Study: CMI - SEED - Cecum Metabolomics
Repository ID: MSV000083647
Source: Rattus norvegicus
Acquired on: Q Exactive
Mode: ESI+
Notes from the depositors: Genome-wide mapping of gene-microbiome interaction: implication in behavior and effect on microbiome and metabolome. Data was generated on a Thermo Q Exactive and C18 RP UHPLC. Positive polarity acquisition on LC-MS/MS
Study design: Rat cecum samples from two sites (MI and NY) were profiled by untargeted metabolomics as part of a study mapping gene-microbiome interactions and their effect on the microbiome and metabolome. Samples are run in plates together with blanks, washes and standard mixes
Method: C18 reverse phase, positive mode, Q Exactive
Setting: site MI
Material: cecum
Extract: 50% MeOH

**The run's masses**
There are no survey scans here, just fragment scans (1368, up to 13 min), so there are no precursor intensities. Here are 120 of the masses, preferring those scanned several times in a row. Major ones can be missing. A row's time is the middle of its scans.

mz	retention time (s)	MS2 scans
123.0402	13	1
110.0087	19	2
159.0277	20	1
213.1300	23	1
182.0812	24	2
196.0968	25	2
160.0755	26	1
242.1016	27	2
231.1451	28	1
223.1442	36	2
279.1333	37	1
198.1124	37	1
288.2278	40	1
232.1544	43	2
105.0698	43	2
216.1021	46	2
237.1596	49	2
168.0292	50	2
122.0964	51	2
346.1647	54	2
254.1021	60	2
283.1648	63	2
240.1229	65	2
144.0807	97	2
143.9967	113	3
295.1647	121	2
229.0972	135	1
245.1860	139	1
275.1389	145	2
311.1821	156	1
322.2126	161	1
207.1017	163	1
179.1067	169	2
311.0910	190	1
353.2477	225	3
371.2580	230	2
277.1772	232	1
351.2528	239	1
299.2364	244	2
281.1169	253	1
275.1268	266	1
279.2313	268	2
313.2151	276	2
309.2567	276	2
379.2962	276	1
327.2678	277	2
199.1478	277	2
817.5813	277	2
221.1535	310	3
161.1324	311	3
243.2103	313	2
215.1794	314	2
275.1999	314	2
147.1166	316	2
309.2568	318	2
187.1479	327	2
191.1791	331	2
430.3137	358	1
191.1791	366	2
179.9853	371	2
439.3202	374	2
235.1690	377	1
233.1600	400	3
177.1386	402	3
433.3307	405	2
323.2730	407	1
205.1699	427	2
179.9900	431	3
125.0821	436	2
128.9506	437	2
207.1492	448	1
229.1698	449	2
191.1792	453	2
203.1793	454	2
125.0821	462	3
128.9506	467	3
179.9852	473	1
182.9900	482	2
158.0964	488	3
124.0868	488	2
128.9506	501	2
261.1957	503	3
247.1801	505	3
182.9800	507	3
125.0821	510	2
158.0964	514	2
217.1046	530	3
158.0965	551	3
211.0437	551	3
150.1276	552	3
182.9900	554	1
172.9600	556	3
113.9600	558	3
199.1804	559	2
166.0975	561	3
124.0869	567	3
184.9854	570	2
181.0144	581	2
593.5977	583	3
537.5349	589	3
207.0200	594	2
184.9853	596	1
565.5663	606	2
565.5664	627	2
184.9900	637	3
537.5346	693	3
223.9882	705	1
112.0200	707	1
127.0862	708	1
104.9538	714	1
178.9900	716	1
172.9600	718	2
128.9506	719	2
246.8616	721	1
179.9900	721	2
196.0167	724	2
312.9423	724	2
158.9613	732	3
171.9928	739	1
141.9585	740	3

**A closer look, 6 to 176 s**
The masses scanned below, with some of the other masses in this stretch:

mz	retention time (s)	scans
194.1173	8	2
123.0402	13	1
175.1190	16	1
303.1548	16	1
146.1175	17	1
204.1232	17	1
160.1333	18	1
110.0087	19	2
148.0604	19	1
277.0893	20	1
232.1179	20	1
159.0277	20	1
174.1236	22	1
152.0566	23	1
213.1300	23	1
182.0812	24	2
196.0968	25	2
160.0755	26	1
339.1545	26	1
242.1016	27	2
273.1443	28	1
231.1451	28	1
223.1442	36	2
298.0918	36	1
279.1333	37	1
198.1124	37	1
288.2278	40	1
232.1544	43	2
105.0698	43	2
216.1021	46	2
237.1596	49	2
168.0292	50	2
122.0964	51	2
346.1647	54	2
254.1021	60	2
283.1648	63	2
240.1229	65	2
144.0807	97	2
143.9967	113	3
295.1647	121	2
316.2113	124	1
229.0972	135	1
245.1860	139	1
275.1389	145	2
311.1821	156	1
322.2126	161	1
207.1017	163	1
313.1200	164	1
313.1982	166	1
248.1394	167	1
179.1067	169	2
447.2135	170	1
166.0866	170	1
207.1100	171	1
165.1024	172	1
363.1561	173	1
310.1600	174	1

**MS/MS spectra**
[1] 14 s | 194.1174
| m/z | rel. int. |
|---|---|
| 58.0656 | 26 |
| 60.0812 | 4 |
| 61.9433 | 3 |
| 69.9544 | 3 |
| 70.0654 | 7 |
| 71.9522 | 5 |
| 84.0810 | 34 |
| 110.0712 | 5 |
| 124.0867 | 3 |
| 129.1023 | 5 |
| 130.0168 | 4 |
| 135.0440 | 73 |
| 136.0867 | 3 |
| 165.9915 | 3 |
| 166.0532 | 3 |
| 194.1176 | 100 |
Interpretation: Ion C11H16NO2+, likely [M+H]+ of C11H15NO2; structure open. (p = 0.95).
Annotated peaks: 194.1176: C11H16NO2+ (precursor); 135.0440: C8H7O2+ (loss of C3H9N); 84.0810: C5H10N+; 70.0654: C4H8N+; 60.0812: C3H10N+; 58.0656: C3H8N+

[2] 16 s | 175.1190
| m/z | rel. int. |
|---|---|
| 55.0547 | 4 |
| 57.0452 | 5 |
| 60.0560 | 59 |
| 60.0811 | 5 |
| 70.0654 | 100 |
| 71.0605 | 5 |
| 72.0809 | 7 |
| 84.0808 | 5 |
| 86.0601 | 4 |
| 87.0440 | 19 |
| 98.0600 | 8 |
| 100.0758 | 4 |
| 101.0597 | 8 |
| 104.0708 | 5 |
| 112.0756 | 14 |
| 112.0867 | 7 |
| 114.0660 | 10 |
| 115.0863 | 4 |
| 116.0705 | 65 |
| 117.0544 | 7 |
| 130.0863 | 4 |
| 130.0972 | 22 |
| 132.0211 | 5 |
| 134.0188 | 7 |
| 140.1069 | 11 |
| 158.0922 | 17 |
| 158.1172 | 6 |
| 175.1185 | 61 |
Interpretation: C6H14N4O2, [M+H]+: Arginine or an isomer (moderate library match). N=C(N)NCCCC(N)C(=O)O. Belongs to Organic acids and derivatives > Carboxylic acids and derivatives.
Annotated peaks: 175.1185: C6H15N4O2+ (precursor); 158.0922: C6H12N3O2+ (loss of NH3); 130.0972: C5H12N3O+ (loss of CH3NO); 116.0705: C5H10NO2+ (loss of CH5N3); 115.0863: C5H11N2O+ (loss of CH4N2O); 112.0867: C5H10N3+ (loss of CH5NO2); 98.0600: C5H8NO+ (loss of CH7N3O); 72.0809: C4H10N+; 70.0654: C4H8N+

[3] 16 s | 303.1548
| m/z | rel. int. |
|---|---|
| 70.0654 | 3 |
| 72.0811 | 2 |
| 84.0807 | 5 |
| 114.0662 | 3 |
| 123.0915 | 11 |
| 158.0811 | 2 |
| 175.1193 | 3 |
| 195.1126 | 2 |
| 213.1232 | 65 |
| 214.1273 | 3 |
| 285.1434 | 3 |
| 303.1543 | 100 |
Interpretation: Tentative composition C13H23N2O6+. Another ion of the same compound would help confirm this. (p = 0.65).
Annotated peaks: 303.1543: C13H23N2O6+ (precursor); 285.1434: C13H21N2O5+ (loss of H2O); 213.1232: C10H17N2O3+ (loss of C3H6O3); 123.0915: C7H11N2+; 84.0807: C5H10N+; 70.0654: C4H8N+

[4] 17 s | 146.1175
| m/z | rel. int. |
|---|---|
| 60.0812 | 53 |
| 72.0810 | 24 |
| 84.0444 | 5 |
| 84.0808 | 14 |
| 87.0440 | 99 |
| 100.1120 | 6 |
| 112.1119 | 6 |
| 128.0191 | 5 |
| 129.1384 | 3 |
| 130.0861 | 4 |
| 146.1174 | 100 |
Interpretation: Ion formula C7H16NO2+; adduct and structure open. (p = 1.00).
Annotated peaks: 146.1174: C7H16NO2+ (precursor); 100.1120: C6H14N+ (loss of CH2O2); 87.0440: C4H7O2+ (loss of C3H9N); 84.0808: C5H10N+ (loss of C2H6O2); 84.0444: C4H6NO+; 72.0810: C4H10N+ (loss of C3H6O2); 60.0812: C3H10N+ (loss of C4H6O2)

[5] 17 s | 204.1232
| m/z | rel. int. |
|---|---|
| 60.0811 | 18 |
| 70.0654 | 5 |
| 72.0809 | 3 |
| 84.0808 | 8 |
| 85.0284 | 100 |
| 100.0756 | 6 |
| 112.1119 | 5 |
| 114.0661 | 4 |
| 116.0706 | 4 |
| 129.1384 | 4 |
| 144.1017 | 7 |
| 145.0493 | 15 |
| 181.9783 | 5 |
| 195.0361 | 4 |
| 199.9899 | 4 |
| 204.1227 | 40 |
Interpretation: Ion formula C9H18NO4+; adduct and structure open. (p = 1.00).
Annotated peaks: 204.1227: C9H18NO4+ (precursor); 145.0493: C6H9O4+ (loss of C3H9N); 144.1017: C7H14NO2+ (loss of C2H4O2); 116.0706: C5H10NO2+ (loss of C4H8O2); 112.1119: C7H14N+ (loss of C2H4O4); 100.0756: C5H10NO+; 85.0284: C4H5O2+; 84.0808: C5H10N+; 70.0654: C4H8N+; 60.0811: C3H10N+

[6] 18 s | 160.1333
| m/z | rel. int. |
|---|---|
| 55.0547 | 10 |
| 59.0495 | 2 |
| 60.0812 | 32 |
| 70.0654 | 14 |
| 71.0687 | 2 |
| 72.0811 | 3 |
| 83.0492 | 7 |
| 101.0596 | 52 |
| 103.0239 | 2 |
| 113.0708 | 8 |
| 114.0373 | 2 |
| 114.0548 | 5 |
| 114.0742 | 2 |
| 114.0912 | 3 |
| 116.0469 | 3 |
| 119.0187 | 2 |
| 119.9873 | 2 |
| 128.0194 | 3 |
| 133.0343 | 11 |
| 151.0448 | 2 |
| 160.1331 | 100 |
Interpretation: Ion formula C8H18NO2+; adduct and structure open. (p = 1.00).
Annotated peaks: 160.1331: C8H18NO2+ (precursor); 114.0912: C6H12NO+ (loss of C2H6O); 101.0596: C5H9O2+ (loss of C3H9N); 83.0492: C5H7O+; 72.0811: C4H10N+ (loss of C4H8O2); 70.0654: C4H8N+ (loss of C4H10O2); 60.0812: C3H10N+; 55.0547: C4H7+

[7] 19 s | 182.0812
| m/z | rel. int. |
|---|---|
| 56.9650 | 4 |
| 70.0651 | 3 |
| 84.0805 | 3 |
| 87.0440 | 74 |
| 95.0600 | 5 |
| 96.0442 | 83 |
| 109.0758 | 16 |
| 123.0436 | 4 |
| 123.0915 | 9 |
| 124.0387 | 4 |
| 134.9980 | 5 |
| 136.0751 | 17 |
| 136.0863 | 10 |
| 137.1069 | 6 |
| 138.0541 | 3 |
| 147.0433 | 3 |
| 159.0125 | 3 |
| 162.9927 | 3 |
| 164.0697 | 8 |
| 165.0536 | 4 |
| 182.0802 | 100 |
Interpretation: Ion formula C9H12NO3+; adduct and structure open. (p = 1.00).
Annotated peaks: 182.0802: C9H12NO3+ (precursor); 165.0536: C9H9O3+ (loss of NH3); 164.0697: C9H10NO2+ (loss of H2O); 147.0433: C9H7O2+ (loss of H2O + NH3); 138.0541: C7H8NO2+ (loss of C2H4O); 136.0751: C8H10NO+ (loss of CH2O2); 124.0387: C6H6NO2+ (loss of C3H6O); 123.0436: C7H7O2+ (loss of C2H5NO); 96.0442: C5H6NO+ (loss of C4H6O2); 87.0440: C4H7O2+ (loss of C5H5NO); 70.0651: C4H8N+
Ranked candidates for C9H11NO3 [M+H]+: 4-(4-oxo-1-pyridinyl)butanoic acid, O=C(O)CCCn1ccc(=O)cc1 (0.06); 4-(2-oxo-1-pyridinyl)butanoic acid, O=C(O)CCCn1ccccc1=O (0.04); O=C([O-])CCC[n+]1cccc(O)c1 (in silico) (0.04); other (0.86)

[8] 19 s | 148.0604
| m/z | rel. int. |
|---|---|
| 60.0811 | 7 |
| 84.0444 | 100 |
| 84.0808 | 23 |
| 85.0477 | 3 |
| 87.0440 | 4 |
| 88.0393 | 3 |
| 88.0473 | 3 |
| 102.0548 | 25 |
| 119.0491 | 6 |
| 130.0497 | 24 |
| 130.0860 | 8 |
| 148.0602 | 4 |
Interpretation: Level 3: C5H9NO4 | [M+H]+ | glutamic acid or isomer | NC(CCC(=O)O)C(=O)O. (Organic acids and derivatives / Carboxylic acids and derivatives).
Annotated peaks: 148.0602: C5H10NO4+ (precursor); 130.0497: C5H8NO3+ (loss of H2O); 102.0548: C4H8NO2+ (loss of CH2O2); 84.0444: C4H6NO+ (loss of CH2O2 + H2O)

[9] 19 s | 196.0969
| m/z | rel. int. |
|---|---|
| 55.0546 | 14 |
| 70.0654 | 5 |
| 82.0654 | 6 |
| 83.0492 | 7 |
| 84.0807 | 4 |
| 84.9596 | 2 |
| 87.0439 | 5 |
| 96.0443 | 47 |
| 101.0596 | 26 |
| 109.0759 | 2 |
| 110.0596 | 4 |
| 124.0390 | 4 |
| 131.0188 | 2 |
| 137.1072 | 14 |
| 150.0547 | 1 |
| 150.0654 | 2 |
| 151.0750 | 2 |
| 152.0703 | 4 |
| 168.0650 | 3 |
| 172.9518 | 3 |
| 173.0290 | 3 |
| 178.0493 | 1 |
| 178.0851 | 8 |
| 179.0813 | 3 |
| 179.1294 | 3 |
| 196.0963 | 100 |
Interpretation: Ion formula C10H14NO3+; adduct and structure open. (p = 0.99).
Annotated peaks: 196.0963: C10H14NO3+ (precursor); 168.0650: C8H10NO3+ (loss of C2H4); 152.0703: C8H10NO2+ (loss of C2H4O); 124.0390: C6H6NO2+ (loss of C4H8O); 110.0596: C6H8NO+ (loss of C4H6O2); 101.0596: C5H9O2+ (loss of C5H5NO); 96.0443: C5H6NO+; 87.0439: C4H7O2+; 84.0807: C5H10N+; 83.0492: C5H7O+; 82.0654: C5H8N+; 70.0654: C4H8N+; 55.0546: C4H7+

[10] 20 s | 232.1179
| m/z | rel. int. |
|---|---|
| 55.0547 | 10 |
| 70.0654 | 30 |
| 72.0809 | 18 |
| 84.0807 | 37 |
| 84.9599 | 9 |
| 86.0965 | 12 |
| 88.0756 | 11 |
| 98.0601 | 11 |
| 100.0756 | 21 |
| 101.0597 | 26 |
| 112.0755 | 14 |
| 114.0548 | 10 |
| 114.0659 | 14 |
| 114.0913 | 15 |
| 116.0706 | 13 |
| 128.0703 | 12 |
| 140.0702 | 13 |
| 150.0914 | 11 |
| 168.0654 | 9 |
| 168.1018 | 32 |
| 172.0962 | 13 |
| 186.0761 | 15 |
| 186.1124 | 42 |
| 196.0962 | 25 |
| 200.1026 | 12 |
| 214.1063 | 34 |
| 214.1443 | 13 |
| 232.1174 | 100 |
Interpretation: Ion formula C10H18NO5+; adduct and structure open. (p = 0.99). Class: Carboxylic acids and derivatives.
Annotated peaks: 232.1174: C10H18NO5+ (precursor); 196.0962: C10H14NO3+ (loss of 2 H2O); 186.1124: C9H16NO3+ (loss of CH2O2); 186.0761: C8H12NO4+ (loss of C2H6O); 172.0962: C8H14NO3+ (loss of C2H4O2); 168.1018: C9H14NO2+ (loss of CH2O2 + H2O); 168.0654: C8H10NO3+; 150.0914: C9H12NO+; 140.0702: C7H10NO2+ (loss of C3H8O3); 128.0703: C6H10NO2+; 116.0706: C5H10NO2+; 114.0913: C6H12NO+; 114.0548: C5H8NO2+; 112.0755: C6H10NO+; 101.0597: C5H9O2+; 100.0756: C5H10NO+; 98.0601: C5H8NO+; 88.0756: C4H10NO+; 86.0965: C5H12N+; 84.0807: C5H10N+; 72.0809: C4H10N+; 70.0654: C4H8N+; 55.0547: C4H7+
Ranked candidates: CC(C)C(NCC(=O)C(O)C(O)CO)C(=O)O as [M+H-H2O]+ (0.08); CC(C)C(C(=O)O)N1CC(O)CC1C(=O)O as [M+H]+ (0.05); other (0.87)

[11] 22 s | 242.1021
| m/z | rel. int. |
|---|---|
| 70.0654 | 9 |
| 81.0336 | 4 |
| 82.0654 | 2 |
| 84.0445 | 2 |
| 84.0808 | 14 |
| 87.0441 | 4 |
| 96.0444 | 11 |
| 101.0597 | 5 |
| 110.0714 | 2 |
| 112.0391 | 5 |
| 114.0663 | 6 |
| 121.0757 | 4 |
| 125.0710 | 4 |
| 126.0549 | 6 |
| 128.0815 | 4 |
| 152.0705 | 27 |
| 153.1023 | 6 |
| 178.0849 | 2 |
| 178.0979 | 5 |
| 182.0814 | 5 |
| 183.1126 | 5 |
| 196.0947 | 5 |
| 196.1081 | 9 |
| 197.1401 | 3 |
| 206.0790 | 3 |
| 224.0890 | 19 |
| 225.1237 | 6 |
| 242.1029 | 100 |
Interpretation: Ion formula C11H16NO5+; adduct and structure open. (p = 0.99).
Annotated peaks: 242.1029: C11H16NO5+ (precursor); 182.0814: C9H12NO3+ (loss of C2H4O2); 152.0705: C8H10NO2+ (loss of C3H6O3); 126.0549: C6H8NO2+; 112.0391: C5H6NO2+; 101.0597: C5H9O2+; 96.0444: C5H6NO+; 87.0441: C4H7O2+; 84.0808: C5H10N+; 84.0445: C4H6NO+; 82.0654: C5H8N+; 81.0336: C5H5O+; 70.0654: C4H8N+

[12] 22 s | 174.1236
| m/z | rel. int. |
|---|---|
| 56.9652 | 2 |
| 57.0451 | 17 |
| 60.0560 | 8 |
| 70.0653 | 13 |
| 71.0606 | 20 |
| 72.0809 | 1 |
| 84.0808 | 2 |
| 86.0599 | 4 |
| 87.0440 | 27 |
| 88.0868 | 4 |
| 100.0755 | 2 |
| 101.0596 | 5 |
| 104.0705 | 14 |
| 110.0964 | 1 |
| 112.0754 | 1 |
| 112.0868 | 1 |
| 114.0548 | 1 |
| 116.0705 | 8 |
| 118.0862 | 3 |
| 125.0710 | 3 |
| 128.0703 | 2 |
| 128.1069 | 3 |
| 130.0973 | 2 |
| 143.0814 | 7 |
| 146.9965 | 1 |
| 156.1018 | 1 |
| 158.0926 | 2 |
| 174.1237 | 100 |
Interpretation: Ion C7H16N3O2+, likely [M+H]+ of C7H15N3O2; structure open. (p = 0.93). Class: Carboxylic acids and derivatives.
Annotated peaks: 174.1237: C7H16N3O2+ (precursor); 158.0926: C6H12N3O2+ (loss of CH4); 143.0814: C6H11N2O2+ (loss of CH5N); 130.0973: C5H12N3O+ (loss of C2H4O); 128.0703: C6H10NO2+ (loss of CH6N2); 125.0710: C6H9N2O+; 118.0862: C5H12NO2+ (loss of C2H4N2); 116.0705: C5H10NO2+ (loss of C2H6N2); 114.0548: C5H8NO2+ (loss of C2H8N2); 112.0754: C6H10NO+ (loss of CH6N2O); 104.0705: C4H10NO2+ (loss of C3H6N2); 101.0596: C5H9O2+ (loss of C2H7N3); 100.0755: C5H10NO+ (loss of C2H6N2O); 88.0868: C3H10N3+ (loss of C4H6O2); 87.0440: C4H7O2+ (loss of C3H9N3); 86.0599: C4H8NO+ (loss of C3H8N2O); 84.0808: C5H10N+ (loss of C2H6N2O2); 72.0809: C4H10N+; 71.0606: C3H7N2+; 70.0653: C4H8N+; 57.0451: C2H5N2+
Ranked candidates for C7H15N3O2 [M+H]+: CN=C(NC)NCCCC(=O)O (in silico) (0.21); other (0.79)

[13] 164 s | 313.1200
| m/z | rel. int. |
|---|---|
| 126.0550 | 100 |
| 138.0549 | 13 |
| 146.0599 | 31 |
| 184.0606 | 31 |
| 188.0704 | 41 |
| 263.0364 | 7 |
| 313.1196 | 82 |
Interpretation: Fragments with one fitting formula: 138.0549 C7H8NO2+, 126.0550 C6H8NO2+.

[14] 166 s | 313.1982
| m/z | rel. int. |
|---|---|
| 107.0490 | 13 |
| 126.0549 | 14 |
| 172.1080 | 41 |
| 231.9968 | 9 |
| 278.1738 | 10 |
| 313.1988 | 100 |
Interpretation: Fragments with one fitting formula: 172.1080 C7H14N3O2+, 107.0490 C7H7O+. Tentative formulas, best first: C13H25N6O3+ 0.15.

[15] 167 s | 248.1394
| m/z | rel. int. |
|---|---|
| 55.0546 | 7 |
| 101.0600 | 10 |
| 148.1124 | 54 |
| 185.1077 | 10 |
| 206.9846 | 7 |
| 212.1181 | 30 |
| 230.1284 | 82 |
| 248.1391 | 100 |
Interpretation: Tentative composition C13H18N3O2+. A better scan would help confirm this. (p = 0.79).
Annotated peaks: 248.1391: C13H18N3O2+ (precursor); 230.1284: C13H16N3O+ (loss of H2O); 212.1181: C13H14N3+ (loss of 2 H2O); 185.1077: C12H13N2+ (loss of CH5NO2); 148.1124: C10H14N+; 101.0600: C5H9O2+; 55.0546: C4H7+

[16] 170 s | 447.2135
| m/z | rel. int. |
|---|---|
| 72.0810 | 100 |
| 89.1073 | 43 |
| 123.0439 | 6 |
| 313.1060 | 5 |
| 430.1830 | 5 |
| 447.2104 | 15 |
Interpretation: Fragments with one fitting formula: 123.0439 C7H7O2+, 89.1073 C4H13N2+, 72.0810 C4H10N+. Tentative formulas, best first: C23H31N2O7+ 0.13.

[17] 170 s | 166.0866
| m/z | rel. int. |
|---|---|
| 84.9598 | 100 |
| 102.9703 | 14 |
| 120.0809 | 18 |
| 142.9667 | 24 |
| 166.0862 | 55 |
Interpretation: Ion formula C9H12NO2+; adduct and structure open. Much of the strong signal is not assigned to this ion.

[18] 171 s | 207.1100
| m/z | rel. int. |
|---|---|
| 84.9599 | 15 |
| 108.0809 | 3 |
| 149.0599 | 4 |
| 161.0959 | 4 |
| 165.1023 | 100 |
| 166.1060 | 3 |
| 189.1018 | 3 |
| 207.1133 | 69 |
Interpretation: Ion C11H15N2O2+, likely [M+H]+ of C11H14N2O2; structure open. (p = 0.85).
Annotated peaks: 207.1133: C11H15N2O2+ (precursor); 165.1023: C9H13N2O+ (loss of C2H2O)

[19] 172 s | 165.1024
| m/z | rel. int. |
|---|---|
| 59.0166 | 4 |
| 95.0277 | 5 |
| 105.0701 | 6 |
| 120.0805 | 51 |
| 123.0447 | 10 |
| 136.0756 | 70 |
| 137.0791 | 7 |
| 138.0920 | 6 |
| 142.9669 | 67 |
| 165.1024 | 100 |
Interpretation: Tentative composition C9H13N2O+. (p = 0.87).
Annotated peaks: 165.1024: C9H13N2O+ (precursor); 138.0920: C8H12NO+ (loss of HCN); 136.0756: C8H10NO+ (loss of CH3N); 120.0805: C8H10N+ (loss of CH3NO); 105.0701: C8H9+ (loss of CH4N2O)
Ranked candidates for C9H12N2O [M+H]+: NC(=O)C(N)Cc1ccccc1 (0.21); Kynuramine, NCCC(=O)c1ccccc1N (0.05); other (0.74)

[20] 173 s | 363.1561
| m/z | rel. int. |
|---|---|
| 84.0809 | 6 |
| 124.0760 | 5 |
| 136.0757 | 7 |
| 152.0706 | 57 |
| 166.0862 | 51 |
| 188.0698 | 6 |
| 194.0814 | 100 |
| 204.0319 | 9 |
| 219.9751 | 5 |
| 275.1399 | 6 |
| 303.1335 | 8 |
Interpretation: Tentative composition C18H23N2O6+. (p = 0.50).
Annotated peaks: 303.1335: C16H19N2O4+ (loss of C2H4O2); 275.1399: C15H19N2O3+ (loss of C3H4O3); 194.0814: C10H12NO3+; 188.0698: C11H10NO2+; 166.0862: C9H12NO2+; 152.0706: C8H10NO2+; 136.0757: C8H10NO+; 124.0760: C7H10NO+; 84.0809: C5H10N+

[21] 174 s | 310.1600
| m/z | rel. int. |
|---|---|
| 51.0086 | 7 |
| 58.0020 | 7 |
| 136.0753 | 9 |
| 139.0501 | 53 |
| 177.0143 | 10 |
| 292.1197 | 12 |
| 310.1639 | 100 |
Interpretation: Fragments with one fitting formula: 139.0501 C6H7N2O2+, 136.0753 C8H10NO+.

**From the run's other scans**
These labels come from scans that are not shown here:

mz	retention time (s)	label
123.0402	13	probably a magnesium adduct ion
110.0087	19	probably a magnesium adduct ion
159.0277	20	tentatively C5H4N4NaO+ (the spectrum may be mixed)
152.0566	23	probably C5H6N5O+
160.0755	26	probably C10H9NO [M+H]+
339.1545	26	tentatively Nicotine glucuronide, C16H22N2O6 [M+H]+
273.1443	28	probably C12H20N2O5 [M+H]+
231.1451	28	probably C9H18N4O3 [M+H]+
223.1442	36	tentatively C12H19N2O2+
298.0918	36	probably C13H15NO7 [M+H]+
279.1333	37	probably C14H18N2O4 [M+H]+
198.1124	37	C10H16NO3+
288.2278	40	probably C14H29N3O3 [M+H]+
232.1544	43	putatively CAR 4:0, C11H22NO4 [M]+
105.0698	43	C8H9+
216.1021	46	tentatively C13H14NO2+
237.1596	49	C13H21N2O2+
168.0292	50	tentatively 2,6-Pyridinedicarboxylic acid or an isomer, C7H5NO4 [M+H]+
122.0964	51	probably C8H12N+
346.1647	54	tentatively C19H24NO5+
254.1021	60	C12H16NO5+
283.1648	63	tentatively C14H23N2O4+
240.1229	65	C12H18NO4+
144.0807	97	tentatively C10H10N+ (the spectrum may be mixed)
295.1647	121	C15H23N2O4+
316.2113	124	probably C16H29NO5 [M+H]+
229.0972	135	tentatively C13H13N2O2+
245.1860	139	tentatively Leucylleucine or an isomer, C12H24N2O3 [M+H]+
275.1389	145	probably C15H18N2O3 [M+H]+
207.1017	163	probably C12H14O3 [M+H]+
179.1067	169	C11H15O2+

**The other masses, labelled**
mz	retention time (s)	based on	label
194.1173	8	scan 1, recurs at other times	probably C11H15NO2 [M+H]+ (perhaps background, or a peak's tail)
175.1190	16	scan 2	tentatively Arginine or an isomer, C6H14N4O2 [M+H]+
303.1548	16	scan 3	tentatively C13H23N2O6+
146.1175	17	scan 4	C7H16NO2+
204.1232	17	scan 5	C9H18NO4+
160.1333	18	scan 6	C8H18NO2+
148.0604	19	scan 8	tentatively glutamic acid or an isomer, C5H9NO4 [M+H]+
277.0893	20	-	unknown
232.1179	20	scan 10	C10H18NO5+
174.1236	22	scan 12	probably C7H15N3O2 [M+H]+
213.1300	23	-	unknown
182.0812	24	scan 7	C9H12NO3+
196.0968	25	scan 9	C10H14NO3+
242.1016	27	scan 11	C11H16NO5+
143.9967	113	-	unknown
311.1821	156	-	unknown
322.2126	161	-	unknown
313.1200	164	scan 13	unknown
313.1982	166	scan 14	unknown
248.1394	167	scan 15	tentatively C13H18N3O2+
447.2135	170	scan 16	unknown
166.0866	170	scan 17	probably C9H12NO2+ (the spectrum may be mixed)
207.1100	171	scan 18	probably C11H14N2O2 [M+H]+
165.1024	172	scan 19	tentatively C9H13N2O+
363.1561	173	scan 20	tentatively C18H23N2O6+
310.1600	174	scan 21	unknown